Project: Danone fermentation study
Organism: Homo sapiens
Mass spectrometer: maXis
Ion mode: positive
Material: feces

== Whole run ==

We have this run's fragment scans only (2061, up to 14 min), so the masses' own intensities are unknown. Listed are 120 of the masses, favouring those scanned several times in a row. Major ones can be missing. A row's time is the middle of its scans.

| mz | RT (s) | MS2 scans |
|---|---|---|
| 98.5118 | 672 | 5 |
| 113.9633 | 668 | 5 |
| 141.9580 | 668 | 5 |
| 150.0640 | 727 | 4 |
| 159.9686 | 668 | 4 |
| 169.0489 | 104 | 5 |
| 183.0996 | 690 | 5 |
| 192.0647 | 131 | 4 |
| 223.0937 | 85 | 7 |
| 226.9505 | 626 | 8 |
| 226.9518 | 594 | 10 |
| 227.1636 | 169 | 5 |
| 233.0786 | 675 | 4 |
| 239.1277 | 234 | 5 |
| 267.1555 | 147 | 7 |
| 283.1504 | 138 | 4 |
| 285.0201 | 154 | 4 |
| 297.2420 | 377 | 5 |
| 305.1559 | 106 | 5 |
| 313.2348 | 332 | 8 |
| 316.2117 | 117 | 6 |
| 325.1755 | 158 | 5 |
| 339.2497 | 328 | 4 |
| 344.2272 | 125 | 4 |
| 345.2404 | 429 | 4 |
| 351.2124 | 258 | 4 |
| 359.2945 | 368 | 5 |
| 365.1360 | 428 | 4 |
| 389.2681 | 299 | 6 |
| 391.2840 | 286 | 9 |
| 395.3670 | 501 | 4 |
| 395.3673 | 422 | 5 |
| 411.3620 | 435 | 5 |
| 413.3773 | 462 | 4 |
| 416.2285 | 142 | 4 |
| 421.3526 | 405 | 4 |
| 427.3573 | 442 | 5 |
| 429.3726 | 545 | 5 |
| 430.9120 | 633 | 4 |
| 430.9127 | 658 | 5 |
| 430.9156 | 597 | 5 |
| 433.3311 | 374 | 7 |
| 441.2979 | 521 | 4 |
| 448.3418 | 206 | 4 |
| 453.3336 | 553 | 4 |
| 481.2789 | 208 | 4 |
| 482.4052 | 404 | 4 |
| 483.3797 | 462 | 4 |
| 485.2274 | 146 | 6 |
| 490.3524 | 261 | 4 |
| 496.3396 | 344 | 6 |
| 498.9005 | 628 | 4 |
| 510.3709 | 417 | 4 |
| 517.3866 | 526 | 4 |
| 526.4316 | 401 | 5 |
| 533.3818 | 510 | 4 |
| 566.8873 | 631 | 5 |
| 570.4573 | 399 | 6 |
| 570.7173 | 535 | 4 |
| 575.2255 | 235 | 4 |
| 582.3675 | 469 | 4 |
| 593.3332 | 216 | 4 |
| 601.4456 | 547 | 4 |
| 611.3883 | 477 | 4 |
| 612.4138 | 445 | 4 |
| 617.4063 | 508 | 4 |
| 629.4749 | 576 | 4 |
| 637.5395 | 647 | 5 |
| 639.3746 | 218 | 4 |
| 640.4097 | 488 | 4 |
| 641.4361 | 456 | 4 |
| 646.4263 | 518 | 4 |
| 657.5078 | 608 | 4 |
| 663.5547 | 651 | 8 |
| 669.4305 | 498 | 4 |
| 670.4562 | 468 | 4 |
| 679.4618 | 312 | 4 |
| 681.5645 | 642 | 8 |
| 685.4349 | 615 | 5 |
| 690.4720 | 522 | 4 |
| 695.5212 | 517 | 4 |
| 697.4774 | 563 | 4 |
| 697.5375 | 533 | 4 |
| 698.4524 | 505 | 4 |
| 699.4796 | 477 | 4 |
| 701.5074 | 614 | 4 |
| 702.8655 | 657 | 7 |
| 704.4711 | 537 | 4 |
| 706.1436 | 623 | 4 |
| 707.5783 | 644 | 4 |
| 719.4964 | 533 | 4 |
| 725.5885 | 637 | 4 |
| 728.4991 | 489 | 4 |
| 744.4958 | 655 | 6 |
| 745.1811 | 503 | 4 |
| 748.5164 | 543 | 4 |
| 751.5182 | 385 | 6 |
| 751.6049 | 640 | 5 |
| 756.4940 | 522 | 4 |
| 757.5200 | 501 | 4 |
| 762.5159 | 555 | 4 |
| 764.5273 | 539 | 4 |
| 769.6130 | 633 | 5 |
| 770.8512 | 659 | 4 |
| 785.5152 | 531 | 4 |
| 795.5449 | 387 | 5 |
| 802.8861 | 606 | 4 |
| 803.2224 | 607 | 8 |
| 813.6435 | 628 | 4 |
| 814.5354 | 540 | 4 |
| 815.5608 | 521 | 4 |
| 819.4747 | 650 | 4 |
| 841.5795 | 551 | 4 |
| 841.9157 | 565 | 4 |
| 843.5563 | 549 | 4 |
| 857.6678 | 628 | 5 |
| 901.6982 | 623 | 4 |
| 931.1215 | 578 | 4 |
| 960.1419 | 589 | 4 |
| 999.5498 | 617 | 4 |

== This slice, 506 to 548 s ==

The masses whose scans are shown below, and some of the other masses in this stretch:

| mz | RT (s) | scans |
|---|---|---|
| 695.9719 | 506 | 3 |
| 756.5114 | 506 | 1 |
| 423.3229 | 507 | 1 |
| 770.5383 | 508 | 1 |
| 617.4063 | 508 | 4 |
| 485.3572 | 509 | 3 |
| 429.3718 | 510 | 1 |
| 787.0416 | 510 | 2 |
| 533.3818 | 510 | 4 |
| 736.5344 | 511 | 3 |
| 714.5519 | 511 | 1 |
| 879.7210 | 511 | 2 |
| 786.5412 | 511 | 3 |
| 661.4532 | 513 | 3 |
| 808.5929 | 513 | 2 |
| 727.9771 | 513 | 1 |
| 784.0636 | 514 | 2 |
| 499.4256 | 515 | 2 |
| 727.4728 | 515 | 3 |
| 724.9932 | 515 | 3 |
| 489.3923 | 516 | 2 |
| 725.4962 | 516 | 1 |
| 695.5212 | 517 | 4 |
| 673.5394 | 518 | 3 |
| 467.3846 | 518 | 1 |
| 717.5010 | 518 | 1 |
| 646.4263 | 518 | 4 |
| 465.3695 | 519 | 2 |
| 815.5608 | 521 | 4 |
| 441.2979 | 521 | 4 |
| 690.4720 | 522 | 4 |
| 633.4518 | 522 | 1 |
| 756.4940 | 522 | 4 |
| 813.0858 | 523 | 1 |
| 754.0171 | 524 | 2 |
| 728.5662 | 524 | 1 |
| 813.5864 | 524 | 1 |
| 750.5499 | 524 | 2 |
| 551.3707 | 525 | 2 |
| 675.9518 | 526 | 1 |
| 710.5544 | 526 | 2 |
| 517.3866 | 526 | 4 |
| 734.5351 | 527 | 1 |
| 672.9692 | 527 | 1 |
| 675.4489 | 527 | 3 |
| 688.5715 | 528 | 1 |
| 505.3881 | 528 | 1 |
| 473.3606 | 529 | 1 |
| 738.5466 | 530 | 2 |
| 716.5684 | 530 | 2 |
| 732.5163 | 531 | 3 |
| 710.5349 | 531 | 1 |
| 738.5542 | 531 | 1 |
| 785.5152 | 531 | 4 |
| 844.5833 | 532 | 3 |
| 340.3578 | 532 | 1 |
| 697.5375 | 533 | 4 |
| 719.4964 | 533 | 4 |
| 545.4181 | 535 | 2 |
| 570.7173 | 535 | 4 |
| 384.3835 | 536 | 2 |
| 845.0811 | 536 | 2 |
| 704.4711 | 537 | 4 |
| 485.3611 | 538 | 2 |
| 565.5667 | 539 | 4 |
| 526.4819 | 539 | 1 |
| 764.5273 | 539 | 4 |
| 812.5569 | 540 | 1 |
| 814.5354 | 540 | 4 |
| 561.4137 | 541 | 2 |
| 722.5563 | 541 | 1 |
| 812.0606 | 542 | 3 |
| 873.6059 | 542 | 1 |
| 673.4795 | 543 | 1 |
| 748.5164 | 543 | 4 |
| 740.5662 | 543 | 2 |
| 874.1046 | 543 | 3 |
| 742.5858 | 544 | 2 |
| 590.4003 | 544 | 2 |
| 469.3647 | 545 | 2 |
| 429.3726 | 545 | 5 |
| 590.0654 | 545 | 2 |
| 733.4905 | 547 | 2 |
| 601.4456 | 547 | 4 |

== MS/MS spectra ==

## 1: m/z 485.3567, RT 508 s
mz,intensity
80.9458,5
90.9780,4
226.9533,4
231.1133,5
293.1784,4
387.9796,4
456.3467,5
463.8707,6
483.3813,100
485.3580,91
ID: Tentative composition C29H50NaO4+. This ion alone may not settle the call.

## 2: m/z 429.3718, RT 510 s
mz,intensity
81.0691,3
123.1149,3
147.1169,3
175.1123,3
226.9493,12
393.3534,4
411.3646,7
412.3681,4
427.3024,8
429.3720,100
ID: Ion formula C29H49O2+; adduct and structure open. This scan alone may not settle the call.

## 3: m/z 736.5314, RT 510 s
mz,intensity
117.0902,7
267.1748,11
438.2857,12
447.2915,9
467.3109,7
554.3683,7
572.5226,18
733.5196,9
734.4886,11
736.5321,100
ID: Likely the lipid HexCer 34:2;O3 (C40H75NO9, [M+Na]+). This ion alone may not settle the call. (p = 0.73).
Peak assignments: m/z 736.5321 C40H75NNaO9+ precursor; m/z 572.5226 C34H70NO5+; m/z 438.2857 C24H40NO6+; m/z 267.1748 C19H23O+; m/z 117.0902 C6H13O2+

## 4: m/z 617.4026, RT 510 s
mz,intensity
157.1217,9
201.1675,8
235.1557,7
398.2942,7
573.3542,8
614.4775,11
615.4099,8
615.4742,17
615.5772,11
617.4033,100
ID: Tentative composition C36H57O8+. This scan alone may not settle the call.

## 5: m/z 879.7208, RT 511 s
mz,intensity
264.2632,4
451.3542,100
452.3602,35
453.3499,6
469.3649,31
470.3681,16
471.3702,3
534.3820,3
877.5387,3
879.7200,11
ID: Tentative composition C58H96NaO4+. (p = 0.88) Likely class: Steroids and steroid derivatives.

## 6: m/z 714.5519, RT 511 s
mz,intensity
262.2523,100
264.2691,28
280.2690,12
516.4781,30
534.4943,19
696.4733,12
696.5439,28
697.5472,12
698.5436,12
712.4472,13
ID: Comes out with scan 3, and the two masses fit one molecule, C40H75NO9, as [M+Na]+ there and [M+H]+ here. Likely the lipid HexCer 34:2;O3 (C40H75NO9, [M+H]+). (p = 0.75).
Peak assignments: m/z 516.4781 C34H62NO2+; m/z 264.2691 C18H34N+; m/z 262.2523 C18H32N+

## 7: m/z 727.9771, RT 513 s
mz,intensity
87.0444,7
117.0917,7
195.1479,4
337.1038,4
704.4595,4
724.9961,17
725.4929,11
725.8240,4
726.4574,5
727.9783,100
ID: Small ions: 117.0917 C6H13O2+, 87.0444 C4H7O2+.

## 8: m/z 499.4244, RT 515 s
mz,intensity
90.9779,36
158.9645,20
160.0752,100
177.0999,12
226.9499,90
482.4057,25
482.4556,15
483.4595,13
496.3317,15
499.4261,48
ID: [M+H]+ of C32H54N2O2; probably N-behenoyl-5-hydroxytryptamide, CCCCCCCCCCCCCCCCCCCCCC(=O)NCCc1c[nH]c2ccc(O)cc12 or a near isomer. Much of the strong signal is not assigned to this ion.

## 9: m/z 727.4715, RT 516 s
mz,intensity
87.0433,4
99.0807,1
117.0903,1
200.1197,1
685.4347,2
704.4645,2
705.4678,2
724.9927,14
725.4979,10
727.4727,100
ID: Small ions: 99.0807 C6H11O+, 87.0433 C4H7O2+.

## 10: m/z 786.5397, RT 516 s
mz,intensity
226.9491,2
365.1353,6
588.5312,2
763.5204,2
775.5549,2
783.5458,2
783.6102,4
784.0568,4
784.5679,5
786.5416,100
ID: Tentative composition C46H77NO7P+. This scan alone may not settle the call.

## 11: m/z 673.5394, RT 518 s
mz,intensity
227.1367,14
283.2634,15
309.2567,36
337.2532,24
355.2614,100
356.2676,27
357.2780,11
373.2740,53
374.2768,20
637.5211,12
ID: Likely formula C42H72O6 ([M+H]+, ion C42H73O6+). (p = 0.95).
Peak assignments: m/z 637.5211 C42H69O4+ loss of 2 H2O; m/z 373.2740 C24H37O3+; m/z 357.2780 C24H37O2+; m/z 355.2614 C24H35O2+; m/z 337.2532 C24H33O+; m/z 309.2567 C23H33+; m/z 283.2634 C18H35O2+

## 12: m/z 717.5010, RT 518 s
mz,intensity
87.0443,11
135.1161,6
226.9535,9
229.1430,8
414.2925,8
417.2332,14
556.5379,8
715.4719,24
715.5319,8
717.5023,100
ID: Elutes with scan 11, and the two masses fit one molecule, C42H72O6, as [M+H]+ there and [M+2Na-H]+ here. Without that clue: Tentative composition C44H70NaO6+. This ion alone may not settle the call.

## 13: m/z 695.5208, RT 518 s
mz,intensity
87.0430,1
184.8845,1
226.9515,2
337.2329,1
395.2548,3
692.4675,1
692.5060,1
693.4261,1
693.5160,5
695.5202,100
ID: Appears at about the same time as scan 11, and together they fit one molecule, C42H72O6, as [M+H]+ there and [M+Na]+ here. So this ion is probably C42H72NaO6+.

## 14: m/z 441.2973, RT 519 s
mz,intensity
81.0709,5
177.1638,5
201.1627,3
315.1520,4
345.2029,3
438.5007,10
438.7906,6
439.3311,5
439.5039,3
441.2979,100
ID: Tentative composition C26H42NaO4+. This scan alone may not settle the call.

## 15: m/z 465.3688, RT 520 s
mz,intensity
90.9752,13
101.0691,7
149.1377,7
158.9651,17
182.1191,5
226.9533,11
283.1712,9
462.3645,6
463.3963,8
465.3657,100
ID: Tentative composition C30H50NaO2+. This scan alone may not settle the call.

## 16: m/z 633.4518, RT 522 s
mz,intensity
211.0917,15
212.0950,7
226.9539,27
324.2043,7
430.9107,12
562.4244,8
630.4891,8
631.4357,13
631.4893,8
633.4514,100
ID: Tentative composition C39H62NaO5+. This ion alone may not settle the call.

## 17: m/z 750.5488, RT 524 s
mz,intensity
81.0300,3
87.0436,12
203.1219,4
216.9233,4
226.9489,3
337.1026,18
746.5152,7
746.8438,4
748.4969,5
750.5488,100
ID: Tentative composition C41H77NNaO9+. This ion alone may not settle the call.

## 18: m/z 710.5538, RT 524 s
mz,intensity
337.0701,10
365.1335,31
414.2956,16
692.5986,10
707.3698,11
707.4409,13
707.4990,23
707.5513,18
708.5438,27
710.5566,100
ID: No annotation.

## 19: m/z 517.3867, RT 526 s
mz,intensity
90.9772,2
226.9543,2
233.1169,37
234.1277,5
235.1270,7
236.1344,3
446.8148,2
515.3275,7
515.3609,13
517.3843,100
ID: Likely formula C30H54O5 ([M+Na]+, ion C30H54NaO5+). This scan alone may not settle the call. (p = 0.82).
Peak assignments: m/z 517.3843 C30H54NaO5+ precursor; m/z 233.1169 C14H17O3+

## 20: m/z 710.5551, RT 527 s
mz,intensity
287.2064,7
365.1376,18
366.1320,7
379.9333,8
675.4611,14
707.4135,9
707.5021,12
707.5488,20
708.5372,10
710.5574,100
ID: Tentative composition C39H77NNaO8+. This ion alone may not settle the call.

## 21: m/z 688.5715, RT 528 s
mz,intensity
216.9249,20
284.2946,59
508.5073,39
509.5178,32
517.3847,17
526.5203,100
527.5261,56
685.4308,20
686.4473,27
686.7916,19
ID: Tentative composition C39H78NO8+. (p = 0.89).
Peak assignments: m/z 526.5203 C33H68NO3+; m/z 508.5073 C33H66NO2+; m/z 284.2946 C18H38NO+

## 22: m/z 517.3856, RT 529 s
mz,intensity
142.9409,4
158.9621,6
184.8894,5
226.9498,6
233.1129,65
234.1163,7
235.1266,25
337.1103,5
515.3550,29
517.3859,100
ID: Likely formula C30H54O5 ([M+Na]+, ion C30H54NaO5+). This scan alone may not settle the call. (p = 0.82).
Peak assignments: m/z 517.3859 C30H54NaO5+ precursor; m/z 233.1129 C12H18NaO3+

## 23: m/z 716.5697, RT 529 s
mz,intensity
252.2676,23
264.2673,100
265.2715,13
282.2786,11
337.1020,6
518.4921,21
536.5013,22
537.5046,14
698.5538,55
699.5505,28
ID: [M+H]+ of C40H77NO9. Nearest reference: HexCer 34:1;O3; the fit is partial.
Peak assignments: m/z 536.5013 C34H66NO3+; m/z 518.4921 C34H64NO2+; m/z 282.2786 C18H36NO+; m/z 264.2673 C18H34N+; m/z 252.2676 C17H34N+

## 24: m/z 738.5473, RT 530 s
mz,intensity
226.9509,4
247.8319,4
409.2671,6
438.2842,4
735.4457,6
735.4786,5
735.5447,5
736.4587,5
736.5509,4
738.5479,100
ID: Appears at about the same time as scan 23, and together they fit one molecule, C40H77NO9, as [M+H]+ there and [M+Na]+ here. The ion is then C40H77NNaO9+.

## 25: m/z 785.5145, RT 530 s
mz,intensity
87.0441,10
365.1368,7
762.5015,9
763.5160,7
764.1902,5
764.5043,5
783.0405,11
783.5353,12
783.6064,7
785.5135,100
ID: Small ions: 87.0441 C4H7O2+.

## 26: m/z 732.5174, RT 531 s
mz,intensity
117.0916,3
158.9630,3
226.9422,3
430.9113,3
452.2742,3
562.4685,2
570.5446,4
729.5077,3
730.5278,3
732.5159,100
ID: Ion formula C44H71NNaO6+; adduct and structure open. This ion alone may not settle the call.

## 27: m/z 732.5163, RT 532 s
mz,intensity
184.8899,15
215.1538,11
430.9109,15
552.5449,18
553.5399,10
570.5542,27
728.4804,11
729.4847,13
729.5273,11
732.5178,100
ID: Ion formula C44H71NNaO6+; adduct and structure open. This ion alone may not settle the call.

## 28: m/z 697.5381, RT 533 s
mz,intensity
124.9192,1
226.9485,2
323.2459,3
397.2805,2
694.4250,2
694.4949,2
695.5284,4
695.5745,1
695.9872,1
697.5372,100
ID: Tentative composition C42H74NaO6+. This ion alone may not settle the call.

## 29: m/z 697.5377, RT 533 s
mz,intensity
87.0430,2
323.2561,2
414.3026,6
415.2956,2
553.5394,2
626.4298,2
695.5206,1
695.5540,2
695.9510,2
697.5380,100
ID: Tentative composition C44H73O6+. This ion alone may not settle the call.

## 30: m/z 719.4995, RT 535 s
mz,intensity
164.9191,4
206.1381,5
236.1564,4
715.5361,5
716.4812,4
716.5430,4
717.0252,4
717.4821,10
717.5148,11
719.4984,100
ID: Not annotated.

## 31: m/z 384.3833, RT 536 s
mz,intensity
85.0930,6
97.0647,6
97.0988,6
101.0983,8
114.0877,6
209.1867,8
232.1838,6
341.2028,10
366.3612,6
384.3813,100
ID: Tentative composition C24H50NO2+.

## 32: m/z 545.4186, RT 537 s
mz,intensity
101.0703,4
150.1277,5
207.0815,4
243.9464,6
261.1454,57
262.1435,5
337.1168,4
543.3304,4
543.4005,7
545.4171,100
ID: Tentative composition C34H57O5+. This scan alone may not settle the call.

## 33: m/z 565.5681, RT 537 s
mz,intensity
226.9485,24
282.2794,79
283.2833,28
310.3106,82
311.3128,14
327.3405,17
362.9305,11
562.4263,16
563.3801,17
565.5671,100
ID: Tentative composition C36H73N2O2+. (p = 0.58).
Peak assignments: m/z 565.5671 C36H73N2O2+ precursor; m/z 310.3106 C20H40NO+; m/z 282.2794 C18H36NO+
Ranked candidates for C36H72N2O2 [M+H]+: N-[2-(hexadecanoylamino)ethyl]octadecanamide, CCCCCCCCCCCCCCCCCC(=O)NCCNC(=O)CCCCCCCCCCCCCCC, p=21%; N-[4-(hexadecanoylamino)butyl]hexadecanamide, CCCCCCCCCCCCCCCC(=O)NCCCCNC(=O)CCCCCCCCCCCCCCC, p=14%; not listed, p=65%

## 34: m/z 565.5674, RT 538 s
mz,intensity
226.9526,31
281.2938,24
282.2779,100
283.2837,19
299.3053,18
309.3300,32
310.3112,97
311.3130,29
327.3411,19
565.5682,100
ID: Likely formula C36H72N2O2 ([M+H]+, ion C36H73N2O2+). This scan alone may not settle the call. (p = 0.73).
Peak assignments: m/z 565.5682 C36H73N2O2+ precursor; m/z 310.3112 C20H40NO+; m/z 299.3053 C18H39N2O+; m/z 282.2779 C18H36NO+; m/z 281.2938 C18H37N2+
Ranked candidates for C36H72N2O2 [M+H]+: N-[2-(hexadecanoylamino)ethyl]octadecanamide, CCCCCCCCCCCCCCCCCC(=O)NCCNC(=O)CCCCCCCCCCCCCCC, p=17%; N-[4-(hexadecanoylamino)butyl]hexadecanamide, CCCCCCCCCCCCCCCC(=O)NCCCCNC(=O)CCCCCCCCCCCCCCC, p=4%; not listed, p=79%

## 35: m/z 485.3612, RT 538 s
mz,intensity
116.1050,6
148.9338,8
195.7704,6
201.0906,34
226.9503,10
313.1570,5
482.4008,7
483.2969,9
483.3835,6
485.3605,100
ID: Tentative composition C31H49O4+.

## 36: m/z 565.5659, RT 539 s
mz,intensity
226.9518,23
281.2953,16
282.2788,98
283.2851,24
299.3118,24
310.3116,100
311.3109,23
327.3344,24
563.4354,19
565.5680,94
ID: Likely formula C36H72N2O2 ([M+H]+, ion C36H73N2O2+). (p = 0.75).
Peak assignments: m/z 565.5680 C36H73N2O2+ precursor; m/z 327.3344 C20H43N2O+; m/z 310.3116 C20H40NO+; m/z 282.2788 C18H36NO+; m/z 281.2953 C18H37N2+
Ranked candidates for C36H72N2O2 [M+H]+: N-[2-(hexadecanoylamino)ethyl]octadecanamide, CCCCCCCCCCCCCCCCCC(=O)NCCNC(=O)CCCCCCCCCCCCCCC, p=21%; N-[4-(hexadecanoylamino)butyl]hexadecanamide, CCCCCCCCCCCCCCCC(=O)NCCCCNC(=O)CCCCCCCCCCCCCCC, p=15%; not listed, p=64%

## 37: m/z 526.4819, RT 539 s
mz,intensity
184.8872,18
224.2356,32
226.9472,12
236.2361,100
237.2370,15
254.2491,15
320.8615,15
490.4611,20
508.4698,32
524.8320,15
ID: Ion formula C32H64NO4+; adduct and structure open. (p = 0.99). Likely class: Sphingolipids.
Peak assignments: m/z 508.4698 C32H62NO3+ loss of H2O; m/z 490.4611 C32H60NO2+ loss of 2 H2O; m/z 236.2361 C16H30N+; m/z 224.2356 C15H30N+

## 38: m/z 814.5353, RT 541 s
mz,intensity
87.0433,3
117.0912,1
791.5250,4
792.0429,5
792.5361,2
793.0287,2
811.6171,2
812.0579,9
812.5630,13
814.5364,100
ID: Small ions: 117.0912 C6H13O2+, 87.0433 C4H7O2+.

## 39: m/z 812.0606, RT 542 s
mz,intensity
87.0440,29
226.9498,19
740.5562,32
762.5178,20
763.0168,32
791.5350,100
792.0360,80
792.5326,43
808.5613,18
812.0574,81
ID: Small ions: 87.0440 C4H7O2+.

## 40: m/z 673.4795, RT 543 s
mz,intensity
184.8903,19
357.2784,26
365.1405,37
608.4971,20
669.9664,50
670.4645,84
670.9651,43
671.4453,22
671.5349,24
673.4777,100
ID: No confident match or formula.

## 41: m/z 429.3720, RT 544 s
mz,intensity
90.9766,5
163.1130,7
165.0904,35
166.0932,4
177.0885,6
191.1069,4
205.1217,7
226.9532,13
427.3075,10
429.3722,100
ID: Ion formula C29H49O2+; adduct and structure open. (p = 0.99).
Peak assignments: m/z 429.3722 C29H49O2+ precursor; m/z 205.1217 C13H17O2+; m/z 191.1069 C12H15O2+; m/z 165.0904 C10H13O2+

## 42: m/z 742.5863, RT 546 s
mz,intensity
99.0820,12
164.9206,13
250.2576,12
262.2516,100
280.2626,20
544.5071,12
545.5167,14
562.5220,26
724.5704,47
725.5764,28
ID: Likely formula C42H79NO9 ([M+H]+, ion C42H80NO9+). (p = 0.94). Likely class: Sphingolipids.
Peak assignments: m/z 725.5764 C42H79NO8+•; m/z 724.5704 C42H78NO8+ loss of H2O; m/z 545.5167 C36H67NO2+•; m/z 544.5071 C36H66NO2+; m/z 280.2626 C18H34NO+; m/z 262.2516 C18H32N+

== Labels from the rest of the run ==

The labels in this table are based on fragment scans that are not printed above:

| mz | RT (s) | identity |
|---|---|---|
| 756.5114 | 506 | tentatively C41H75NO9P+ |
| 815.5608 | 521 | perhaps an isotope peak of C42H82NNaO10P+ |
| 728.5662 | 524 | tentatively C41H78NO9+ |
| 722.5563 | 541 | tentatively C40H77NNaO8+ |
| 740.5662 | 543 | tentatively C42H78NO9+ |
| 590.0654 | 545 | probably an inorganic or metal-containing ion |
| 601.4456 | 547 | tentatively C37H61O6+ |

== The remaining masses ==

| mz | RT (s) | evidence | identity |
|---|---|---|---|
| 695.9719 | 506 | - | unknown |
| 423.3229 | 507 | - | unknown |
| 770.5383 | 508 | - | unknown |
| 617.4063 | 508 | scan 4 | tentatively C36H57O8+ |
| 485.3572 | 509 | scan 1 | tentatively C29H50NaO4+ |
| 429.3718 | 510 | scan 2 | probably C29H49O2+ |
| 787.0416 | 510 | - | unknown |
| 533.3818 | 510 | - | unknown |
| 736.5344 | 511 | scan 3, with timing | probably [M+Na]+ of the molecule that gives 714.5519 (likely HexCer 34:2;O3) |
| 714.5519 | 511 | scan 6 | likely HexCer 34:2;O3, C40H75NO9 [M+H]+ |
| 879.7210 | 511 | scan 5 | tentatively C58H96NaO4+ |
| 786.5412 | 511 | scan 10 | tentatively C46H77NO7P+ |
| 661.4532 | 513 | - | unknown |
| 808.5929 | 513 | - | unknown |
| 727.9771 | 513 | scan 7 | unknown |
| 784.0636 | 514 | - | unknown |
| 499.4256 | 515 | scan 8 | likely N-behenoyl-5-hydroxytryptamide or an isomer, C32H54N2O2 [M+H]+ (the spectrum may be mixed) |
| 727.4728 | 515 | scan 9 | unknown |
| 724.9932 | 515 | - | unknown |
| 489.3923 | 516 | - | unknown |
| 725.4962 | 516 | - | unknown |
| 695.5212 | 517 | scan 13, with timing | probably [M+Na]+ of the molecule that gives 673.5394 (C42H72O6) |
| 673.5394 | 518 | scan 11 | probably C42H72O6 [M+H]+ |
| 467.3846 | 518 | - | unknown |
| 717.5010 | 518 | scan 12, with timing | tentatively C44H70NaO6+, though it may just be [M+2Na-H]+ of the molecule that gives 673.5394 (C42H72O6) |
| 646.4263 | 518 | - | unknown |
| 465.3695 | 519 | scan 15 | tentatively C30H50NaO2+ |
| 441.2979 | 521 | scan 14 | tentatively C26H42NaO4+ |
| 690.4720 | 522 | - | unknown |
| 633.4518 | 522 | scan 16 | tentatively C39H62NaO5+ |
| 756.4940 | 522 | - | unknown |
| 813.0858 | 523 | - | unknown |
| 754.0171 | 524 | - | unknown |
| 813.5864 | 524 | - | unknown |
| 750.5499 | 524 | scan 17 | tentatively C41H77NNaO9+ |
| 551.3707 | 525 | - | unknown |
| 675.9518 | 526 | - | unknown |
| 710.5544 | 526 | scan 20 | tentatively C39H77NNaO8+ |
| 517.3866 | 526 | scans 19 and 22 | probably C30H54O5 [M+Na]+ |
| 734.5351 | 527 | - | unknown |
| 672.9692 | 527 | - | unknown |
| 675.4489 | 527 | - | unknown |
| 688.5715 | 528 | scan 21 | tentatively C39H78NO8+ |
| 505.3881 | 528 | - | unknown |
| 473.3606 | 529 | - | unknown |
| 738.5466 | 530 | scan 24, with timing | probably [M+Na]+ of the molecule that gives 716.5684 (tentatively HexCer 34:1;O3 or an isomer) |
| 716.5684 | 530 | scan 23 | tentatively HexCer 34:1;O3 or an isomer, C40H77NO9 [M+H]+ |
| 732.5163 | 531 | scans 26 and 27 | probably C44H71NNaO6+ |
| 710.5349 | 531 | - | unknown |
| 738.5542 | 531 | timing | probably [M+Na]+ of the molecule that gives 716.5684 (tentatively HexCer 34:1;O3 or an isomer) |
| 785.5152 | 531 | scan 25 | unknown |
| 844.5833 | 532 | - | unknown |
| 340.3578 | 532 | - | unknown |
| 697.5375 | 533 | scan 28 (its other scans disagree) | tentatively C42H74NaO6+ |
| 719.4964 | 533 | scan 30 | unknown |
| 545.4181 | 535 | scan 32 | tentatively C34H57O5+ |
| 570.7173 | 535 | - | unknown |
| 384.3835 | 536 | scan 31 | tentatively C24H50NO2+ |
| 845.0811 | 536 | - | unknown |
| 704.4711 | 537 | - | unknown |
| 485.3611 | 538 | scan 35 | tentatively C31H49O4+ |
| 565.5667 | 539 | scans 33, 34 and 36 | probably C36H72N2O2 [M+H]+ |
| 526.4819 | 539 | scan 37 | C32H64NO4+ |
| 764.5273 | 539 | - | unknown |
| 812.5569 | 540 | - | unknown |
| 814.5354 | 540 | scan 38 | unknown |
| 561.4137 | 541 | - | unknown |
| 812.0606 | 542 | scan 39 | unknown |
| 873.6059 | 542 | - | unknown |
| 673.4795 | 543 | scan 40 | unknown |
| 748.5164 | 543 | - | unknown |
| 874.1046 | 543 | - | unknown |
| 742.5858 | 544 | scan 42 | probably C42H79NO9 [M+H]+ |
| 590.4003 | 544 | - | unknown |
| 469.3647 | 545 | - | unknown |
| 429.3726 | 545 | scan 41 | C29H49O2+ |
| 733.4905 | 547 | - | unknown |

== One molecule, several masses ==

- At 511 s, 2 masses probably come from one molecule, likely HexCer 34:2;O3 (C40H75NO9): 714.5519 [M+H]+ and 736.5344 [M+Na]+.
- At 518 s, 2 masses probably come from one molecule, C42H72O6: 673.5394 [M+H]+ and 695.5212 [M+Na]+.
- At 530 s, 3 masses probably come from one molecule, tentatively HexCer 34:1;O3 or an isomer (C40H77NO9): 716.5684 [M+H]+, 738.5466 [M+Na]+ and 738.5542 [M+Na]+.